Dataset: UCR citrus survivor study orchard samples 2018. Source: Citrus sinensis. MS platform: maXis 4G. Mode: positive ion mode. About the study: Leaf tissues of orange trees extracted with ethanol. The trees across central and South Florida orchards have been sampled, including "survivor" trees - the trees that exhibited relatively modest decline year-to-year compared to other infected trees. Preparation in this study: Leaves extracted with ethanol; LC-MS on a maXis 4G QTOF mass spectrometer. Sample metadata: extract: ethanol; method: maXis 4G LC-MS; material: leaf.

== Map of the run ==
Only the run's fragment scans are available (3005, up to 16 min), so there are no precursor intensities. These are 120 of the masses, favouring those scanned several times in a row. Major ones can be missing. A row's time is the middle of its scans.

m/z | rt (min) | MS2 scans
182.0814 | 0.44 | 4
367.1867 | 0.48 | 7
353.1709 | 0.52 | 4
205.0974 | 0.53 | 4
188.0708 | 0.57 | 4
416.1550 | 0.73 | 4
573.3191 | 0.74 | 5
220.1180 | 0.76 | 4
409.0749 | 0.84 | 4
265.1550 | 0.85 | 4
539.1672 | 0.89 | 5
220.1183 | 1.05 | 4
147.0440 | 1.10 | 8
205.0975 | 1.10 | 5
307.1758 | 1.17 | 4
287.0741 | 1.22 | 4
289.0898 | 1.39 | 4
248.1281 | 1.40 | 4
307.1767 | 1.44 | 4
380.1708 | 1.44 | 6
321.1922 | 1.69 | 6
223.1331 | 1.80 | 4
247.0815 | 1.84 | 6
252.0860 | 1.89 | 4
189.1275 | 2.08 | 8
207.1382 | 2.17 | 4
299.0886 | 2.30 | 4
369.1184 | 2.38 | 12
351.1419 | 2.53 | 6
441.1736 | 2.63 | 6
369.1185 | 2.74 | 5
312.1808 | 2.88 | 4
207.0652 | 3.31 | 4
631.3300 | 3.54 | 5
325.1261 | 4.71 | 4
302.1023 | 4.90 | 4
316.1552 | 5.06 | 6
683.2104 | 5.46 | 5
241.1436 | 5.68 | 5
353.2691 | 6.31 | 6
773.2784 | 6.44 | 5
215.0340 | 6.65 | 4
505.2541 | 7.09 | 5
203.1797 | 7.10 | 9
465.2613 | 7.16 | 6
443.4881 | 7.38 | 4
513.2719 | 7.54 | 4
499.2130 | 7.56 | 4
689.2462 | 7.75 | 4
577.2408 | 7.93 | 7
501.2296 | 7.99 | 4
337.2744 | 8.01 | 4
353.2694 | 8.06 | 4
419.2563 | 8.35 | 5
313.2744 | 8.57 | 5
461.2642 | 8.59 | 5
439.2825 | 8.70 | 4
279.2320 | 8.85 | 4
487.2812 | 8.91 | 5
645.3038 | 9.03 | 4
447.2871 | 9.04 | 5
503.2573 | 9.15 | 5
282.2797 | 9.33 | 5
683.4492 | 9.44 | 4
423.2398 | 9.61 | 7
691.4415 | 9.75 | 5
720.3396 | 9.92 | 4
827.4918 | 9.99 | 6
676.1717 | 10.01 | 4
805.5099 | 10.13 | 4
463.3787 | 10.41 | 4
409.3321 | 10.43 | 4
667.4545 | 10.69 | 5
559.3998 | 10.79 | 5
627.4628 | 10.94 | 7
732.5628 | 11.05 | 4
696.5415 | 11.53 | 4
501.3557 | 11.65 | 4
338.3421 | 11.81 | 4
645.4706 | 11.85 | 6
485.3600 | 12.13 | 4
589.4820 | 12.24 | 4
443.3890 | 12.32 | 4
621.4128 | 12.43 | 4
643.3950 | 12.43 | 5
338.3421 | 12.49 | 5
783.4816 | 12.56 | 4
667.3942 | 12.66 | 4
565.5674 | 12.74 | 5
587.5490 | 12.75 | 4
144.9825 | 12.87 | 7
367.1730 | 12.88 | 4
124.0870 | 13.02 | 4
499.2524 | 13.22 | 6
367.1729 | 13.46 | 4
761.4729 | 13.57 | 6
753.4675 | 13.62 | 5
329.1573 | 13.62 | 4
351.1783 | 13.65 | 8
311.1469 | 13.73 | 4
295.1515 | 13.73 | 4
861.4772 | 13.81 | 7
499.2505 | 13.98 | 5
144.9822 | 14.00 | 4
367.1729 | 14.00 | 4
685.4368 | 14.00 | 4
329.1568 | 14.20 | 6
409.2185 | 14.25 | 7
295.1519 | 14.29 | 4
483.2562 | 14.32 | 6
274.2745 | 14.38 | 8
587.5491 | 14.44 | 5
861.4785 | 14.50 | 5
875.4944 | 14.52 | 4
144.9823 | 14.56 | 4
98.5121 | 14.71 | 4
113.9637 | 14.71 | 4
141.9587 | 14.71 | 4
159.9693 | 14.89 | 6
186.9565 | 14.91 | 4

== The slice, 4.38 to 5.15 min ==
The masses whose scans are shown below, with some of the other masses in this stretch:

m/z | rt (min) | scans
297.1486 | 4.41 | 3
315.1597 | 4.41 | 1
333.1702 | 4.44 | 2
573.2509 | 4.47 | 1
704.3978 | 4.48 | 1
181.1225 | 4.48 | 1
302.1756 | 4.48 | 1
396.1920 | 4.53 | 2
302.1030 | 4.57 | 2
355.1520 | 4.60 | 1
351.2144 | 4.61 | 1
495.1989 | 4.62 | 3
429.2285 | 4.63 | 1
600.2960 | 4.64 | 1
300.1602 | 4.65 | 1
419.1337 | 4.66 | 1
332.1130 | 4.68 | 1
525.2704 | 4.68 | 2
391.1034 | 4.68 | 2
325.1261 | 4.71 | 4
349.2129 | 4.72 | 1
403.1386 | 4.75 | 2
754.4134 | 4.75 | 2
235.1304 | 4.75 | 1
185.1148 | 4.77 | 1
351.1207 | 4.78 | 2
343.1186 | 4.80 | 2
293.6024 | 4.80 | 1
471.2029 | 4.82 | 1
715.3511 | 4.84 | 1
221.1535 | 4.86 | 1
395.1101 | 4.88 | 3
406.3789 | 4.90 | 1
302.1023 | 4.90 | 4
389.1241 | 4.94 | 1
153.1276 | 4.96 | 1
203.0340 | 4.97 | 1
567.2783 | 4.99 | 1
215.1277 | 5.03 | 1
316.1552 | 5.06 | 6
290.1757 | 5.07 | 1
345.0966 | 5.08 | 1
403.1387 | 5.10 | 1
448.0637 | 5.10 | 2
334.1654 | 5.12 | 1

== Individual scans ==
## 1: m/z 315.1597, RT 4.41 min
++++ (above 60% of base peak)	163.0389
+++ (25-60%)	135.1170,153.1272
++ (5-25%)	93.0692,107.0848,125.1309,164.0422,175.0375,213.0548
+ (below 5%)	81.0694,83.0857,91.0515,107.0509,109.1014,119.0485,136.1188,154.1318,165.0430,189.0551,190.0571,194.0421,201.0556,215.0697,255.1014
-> Ion C19H23O4+, likely [M+H]+ of C19H22O4; structure open.
Assigned peaks: 213.0548: C13H9O3+ loss of C6H14O; 163.0389: C9H7O3+ loss of C10H16O; 153.1272: C10H17O+ loss of C9H6O3; 135.1170: C10H15+ loss of C9H8O4; 107.0848: C8H11+; 93.0692: C7H9+; 83.0857: C6H11+; 81.0694: C6H9+
Possible structures (probability): CC(=CCOc1ccc2ccc(=O)oc2c1)CCC1OC1(C)C as [M+H]+: 0.06; Marmin, CC(=CCOc1ccc2ccc(=O)oc2c1)CCC(O)C(C)(C)O as [M+H-H2O]+: 0.06; C=C(C)C(O)CCC(C)=CCOc1ccc2ccc(=O)oc2c1 as [M+H]+: 0.06; 7-(8-hydroxy-3,7-dimethylocta-2,6-dienoxy)chromen-2-one, CC(=CCCC(C)=CCOc1ccc2ccc(=O)oc2c1)CO as [M+H]+: 0.03; something else: 0.79

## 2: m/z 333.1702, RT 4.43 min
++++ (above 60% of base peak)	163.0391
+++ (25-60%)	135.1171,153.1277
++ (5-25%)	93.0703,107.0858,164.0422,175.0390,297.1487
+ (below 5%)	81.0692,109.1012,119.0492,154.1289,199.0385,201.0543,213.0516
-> Ion formula C19H25O5+; adduct and structure open.
Assigned peaks: 297.1487: C19H21O3+ loss of 2 H2O; 175.0390: C10H7O3+ loss of C9H18O2; 163.0391: C9H7O3+ loss of C10H18O2; 153.1277: C10H17O+ loss of C9H8O4; 135.1171: C10H15+ loss of C9H10O5; 107.0858: C8H11+; 93.0703: C7H9+

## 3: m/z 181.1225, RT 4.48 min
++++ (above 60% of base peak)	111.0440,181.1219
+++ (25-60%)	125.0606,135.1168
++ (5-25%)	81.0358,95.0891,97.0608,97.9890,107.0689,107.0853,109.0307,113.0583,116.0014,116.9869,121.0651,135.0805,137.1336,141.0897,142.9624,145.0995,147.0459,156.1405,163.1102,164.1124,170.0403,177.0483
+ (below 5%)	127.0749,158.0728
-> Ion formula C11H17O2+; adduct and structure open.
Assigned peaks: 181.1219: C11H17O2+ (precursor); 135.1168: C10H15+ loss of CH2O2; 135.0805: C9H11O+ loss of C2H6O; 127.0749: C7H11O2+ loss of C4H6; 125.0606: C7H9O2+ loss of C4H8; 121.0651: C8H9O+ loss of C3H8O; 111.0440: C6H7O2+ loss of C5H10; 107.0853: C8H11+ loss of C3H6O2
Possible structures (probability): Dihydroactinidiolide, CC1(C)CCCC2(C)OC(=O)C=C12 as [M+H]+: 0.26; 3-hexylidene-4-hydroxy-5-methyloxolan-2-one, CCCCCC=C1C(=O)OC(C)C1O as [M+H-H2O]+: 0.06; 8,8-dimethyl-1-oxaspiro[4.5]dec-2-en-4-one, CC1(C)CCC2(CC1)OC=CC2=O as [M+H]+: 0.05; something else: 0.63

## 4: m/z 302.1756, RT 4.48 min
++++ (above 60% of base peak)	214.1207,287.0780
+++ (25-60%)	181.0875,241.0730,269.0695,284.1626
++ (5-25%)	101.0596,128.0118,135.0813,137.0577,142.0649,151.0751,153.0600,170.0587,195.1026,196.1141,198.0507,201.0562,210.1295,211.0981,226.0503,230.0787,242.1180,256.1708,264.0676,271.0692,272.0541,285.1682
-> Best ion formula, uncertain: C18H24NO3+.

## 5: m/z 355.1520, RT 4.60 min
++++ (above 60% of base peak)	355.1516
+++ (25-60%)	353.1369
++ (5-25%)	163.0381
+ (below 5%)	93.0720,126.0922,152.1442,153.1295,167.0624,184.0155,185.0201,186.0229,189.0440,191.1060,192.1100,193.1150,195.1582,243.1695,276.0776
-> Best ion formula, uncertain: C19H24NaO5+.

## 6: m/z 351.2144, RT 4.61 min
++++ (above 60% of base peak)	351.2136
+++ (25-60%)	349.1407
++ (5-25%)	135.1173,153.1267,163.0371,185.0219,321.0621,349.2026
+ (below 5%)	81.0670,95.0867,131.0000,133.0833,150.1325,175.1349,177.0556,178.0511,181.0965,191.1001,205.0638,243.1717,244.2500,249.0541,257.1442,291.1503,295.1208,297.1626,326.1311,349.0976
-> Best ion formula, uncertain: C18H32NaO5+. This spectrum alone may not be enough to confirm it.

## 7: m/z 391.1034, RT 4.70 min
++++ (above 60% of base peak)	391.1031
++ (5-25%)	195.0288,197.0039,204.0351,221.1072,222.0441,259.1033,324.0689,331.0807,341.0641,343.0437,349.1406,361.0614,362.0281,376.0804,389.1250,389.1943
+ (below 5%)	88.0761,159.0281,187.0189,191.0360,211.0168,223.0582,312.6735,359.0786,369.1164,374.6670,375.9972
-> Ion formula C19H19O9+; adduct and structure open. This scan alone may not settle the call.

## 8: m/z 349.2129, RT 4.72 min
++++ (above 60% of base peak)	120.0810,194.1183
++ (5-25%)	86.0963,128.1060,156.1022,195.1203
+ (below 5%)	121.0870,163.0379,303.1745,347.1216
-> Ion C19H29N2O4+, likely [M+H]+ of C19H28N2O4; structure open. Class: Carboxylic acids and derivatives.
Assigned peaks: 194.1183: C11H16NO2+ loss of C8H13NO2; 156.1022: C8H14NO2+ loss of C11H15NO2; 128.1060: C7H14NO+; 120.0810: C8H10N+; 86.0963: C5H12N+
Possible structures for C19H28N2O4 [M+H]+ (probability): CCOC(=O)C(Cc1ccccc1)NC(=O)C(CC(C)C)NC(C)=O (in silico): 0.21; CCOC(=O)C(Cc1ccccc1)NC(=O)C(NC(C)=O)C(C)CC: 0.08; something else: 0.71

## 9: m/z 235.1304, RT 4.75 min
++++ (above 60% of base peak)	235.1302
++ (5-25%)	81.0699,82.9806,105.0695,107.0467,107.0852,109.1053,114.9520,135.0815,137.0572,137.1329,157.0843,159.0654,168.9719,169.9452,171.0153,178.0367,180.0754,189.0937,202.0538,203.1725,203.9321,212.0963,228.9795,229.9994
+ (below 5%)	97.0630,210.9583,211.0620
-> Ion formula C12H20NaO3+; adduct and structure open. This scan alone may not settle the call.

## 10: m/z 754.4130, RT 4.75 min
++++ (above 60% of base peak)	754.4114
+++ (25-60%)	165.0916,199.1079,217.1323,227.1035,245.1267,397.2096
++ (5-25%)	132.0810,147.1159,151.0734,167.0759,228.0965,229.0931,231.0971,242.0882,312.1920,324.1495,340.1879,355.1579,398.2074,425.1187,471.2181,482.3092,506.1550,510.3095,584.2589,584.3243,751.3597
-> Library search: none. Formula: undetermined. Small ions: 165.0916 C10H13O2+, 132.0810 C9H10N+.

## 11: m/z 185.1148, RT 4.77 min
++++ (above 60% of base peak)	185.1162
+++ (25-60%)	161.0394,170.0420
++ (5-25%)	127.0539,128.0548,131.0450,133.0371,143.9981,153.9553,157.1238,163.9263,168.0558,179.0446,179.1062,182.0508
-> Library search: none. Formula: undetermined.

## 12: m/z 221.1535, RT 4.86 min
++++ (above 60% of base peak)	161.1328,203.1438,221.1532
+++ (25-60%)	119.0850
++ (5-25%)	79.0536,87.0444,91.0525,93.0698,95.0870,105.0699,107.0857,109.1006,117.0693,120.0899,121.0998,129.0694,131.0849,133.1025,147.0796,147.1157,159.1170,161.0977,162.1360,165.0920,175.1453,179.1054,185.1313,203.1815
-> Ion C14H21O2+, likely [M+H]+ of C14H20O2; structure open.
Assigned peaks: 221.1532: C14H21O2+ (precursor); 203.1438: C14H19O+ loss of H2O; 161.1328: C12H17+ loss of C2H4O2; 159.1170: C12H15+ loss of C2H6O2; 147.0796: C10H11O+ loss of C4H10O; 131.0849: C10H11+ loss of C4H10O2; 119.0850: C9H11+ loss of C5H10O2; 117.0693: C9H9+ loss of C5H12O2; 109.1006: C8H13+ loss of C6H8O2; 107.0857: C8H11+ loss of C6H10O2; 105.0699: C8H9+ loss of C6H12O2; 93.0698: C7H9+ loss of C7H12O2; 87.0444: C4H7O2+ loss of C10H14; 79.0536: C6H7+ loss of C8H14O2

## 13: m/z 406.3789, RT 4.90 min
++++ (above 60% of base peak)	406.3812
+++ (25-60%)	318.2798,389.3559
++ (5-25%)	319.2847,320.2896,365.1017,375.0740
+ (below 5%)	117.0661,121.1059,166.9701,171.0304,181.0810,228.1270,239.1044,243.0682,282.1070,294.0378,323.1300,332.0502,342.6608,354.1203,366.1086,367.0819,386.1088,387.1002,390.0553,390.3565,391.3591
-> Likely the lipid FA 18:3 amide of spermidine (C25H47N3O, [M+H]+).

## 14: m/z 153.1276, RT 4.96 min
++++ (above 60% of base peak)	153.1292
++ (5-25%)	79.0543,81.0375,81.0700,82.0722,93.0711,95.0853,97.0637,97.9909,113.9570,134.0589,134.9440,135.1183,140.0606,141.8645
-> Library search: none. Formula: undetermined. Small ions: 95.0853 C7H11+, 81.0700 C6H9+, 79.0543 C6H7+.

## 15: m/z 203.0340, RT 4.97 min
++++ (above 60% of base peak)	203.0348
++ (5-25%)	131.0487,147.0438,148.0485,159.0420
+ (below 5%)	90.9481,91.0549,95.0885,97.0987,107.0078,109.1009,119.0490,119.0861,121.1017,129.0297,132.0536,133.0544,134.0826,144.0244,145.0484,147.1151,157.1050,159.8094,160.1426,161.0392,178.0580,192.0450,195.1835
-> [M+H]+ of C11H6O4; a weak lead is Bergaptol, O=c1ccc2c(O)c3ccoc3cc2o1 or something close to it.

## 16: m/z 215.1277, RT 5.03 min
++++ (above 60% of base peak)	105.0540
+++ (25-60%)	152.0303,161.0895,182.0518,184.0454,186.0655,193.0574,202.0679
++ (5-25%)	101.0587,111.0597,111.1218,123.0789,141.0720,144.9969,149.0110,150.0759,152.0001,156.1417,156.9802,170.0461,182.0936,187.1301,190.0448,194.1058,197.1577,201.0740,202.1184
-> Best ion formula, uncertain: C11H19O4+. Much of the strong signal is not assigned to this ion.

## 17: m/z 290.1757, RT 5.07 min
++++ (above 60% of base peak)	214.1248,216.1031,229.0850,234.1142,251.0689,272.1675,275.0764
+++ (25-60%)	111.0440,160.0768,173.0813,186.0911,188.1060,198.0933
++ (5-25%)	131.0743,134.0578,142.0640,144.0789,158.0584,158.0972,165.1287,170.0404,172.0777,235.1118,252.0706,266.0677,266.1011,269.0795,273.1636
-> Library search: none. Formula: undetermined. Small ions: 111.0440 C6H7O2+.

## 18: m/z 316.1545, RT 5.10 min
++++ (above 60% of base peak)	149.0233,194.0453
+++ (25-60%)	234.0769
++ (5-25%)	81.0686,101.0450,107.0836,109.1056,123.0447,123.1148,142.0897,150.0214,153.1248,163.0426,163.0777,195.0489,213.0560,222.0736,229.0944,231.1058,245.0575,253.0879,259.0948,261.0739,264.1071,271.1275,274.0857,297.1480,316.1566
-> Ion formula C18H22NO4+; adduct and structure open.
Assigned peaks: 316.1566: C18H22NO4+ (precursor); 234.0769: C12H12NO4+ loss of C6H10; 194.0453: C9H8NO4+ loss of C9H14; 149.0233: C8H5O3+ loss of C10H17NO; 123.0447: C7H7O2+ loss of C11H15NO2

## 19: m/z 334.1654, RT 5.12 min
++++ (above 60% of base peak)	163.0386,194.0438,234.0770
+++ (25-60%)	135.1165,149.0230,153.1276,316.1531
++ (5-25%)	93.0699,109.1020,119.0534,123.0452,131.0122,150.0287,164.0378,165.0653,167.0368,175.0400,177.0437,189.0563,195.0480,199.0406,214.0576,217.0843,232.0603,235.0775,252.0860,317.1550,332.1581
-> Best ion formula, uncertain: C18H24NO5+. Another ion of the same compound would help confirm this.
Assigned peaks: 316.1531: C18H22NO4+ loss of H2O; 252.0860: C12H14NO5+ loss of C6H10; 232.0603: C12H10NO4+ loss of C6H14O; 194.0438: C9H8NO4+ loss of C9H16O; 163.0386: C9H7O3+ loss of C9H17NO2; 153.1276: C10H17O+ loss of C8H7NO4; 149.0230: C8H5O3+ loss of C10H19NO2; 135.1165: C10H15+ loss of C8H9NO5; 109.1020: C8H13+; 93.0699: C7H9+

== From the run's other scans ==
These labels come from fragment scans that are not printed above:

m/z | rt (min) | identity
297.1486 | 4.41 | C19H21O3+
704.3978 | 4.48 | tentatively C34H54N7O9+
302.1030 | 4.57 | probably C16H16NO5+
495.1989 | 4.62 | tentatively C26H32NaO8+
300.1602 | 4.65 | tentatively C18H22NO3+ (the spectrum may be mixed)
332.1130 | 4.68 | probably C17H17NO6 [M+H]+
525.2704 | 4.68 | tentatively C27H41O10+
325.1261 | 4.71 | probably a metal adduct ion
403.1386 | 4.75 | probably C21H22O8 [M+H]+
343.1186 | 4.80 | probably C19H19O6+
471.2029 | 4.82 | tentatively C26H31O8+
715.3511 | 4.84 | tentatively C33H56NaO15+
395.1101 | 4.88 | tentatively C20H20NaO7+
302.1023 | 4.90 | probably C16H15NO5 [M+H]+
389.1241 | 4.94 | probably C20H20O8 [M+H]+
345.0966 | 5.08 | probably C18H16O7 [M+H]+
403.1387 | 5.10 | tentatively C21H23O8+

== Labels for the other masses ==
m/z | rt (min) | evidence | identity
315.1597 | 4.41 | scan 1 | probably C19H22O4 [M+H]+
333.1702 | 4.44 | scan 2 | C19H25O5+
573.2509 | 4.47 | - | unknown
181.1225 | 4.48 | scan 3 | C11H17O2+
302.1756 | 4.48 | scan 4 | tentatively C18H24NO3+
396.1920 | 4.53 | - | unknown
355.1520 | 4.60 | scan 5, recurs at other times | tentatively C19H24NaO5+ (perhaps background, or a peak's tail)
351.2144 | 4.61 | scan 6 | tentatively C18H32NaO5+
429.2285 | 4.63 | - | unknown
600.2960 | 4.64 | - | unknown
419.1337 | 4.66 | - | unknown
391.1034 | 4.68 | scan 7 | probably C19H19O9+
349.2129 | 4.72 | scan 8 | probably C19H28N2O4 [M+H]+
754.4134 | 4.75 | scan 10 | unknown
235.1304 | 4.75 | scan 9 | probably C12H20NaO3+
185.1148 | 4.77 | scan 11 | unknown
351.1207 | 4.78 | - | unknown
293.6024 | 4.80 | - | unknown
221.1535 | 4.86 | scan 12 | probably C14H20O2 [M+H]+
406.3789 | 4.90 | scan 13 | likely FA 18:3 amide of spermidine, C25H47N3O [M+H]+
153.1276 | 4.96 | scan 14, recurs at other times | unknown (perhaps background, or a peak's tail)
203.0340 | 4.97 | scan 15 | tentatively Bergaptol or an isomer, C11H6O4 [M+H]+
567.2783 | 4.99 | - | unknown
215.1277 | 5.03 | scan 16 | tentatively C11H19O4+ (the spectrum may be mixed)
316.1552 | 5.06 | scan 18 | C18H22NO4+
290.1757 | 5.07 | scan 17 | unknown
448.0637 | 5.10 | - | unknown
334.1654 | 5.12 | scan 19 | tentatively C18H24NO5+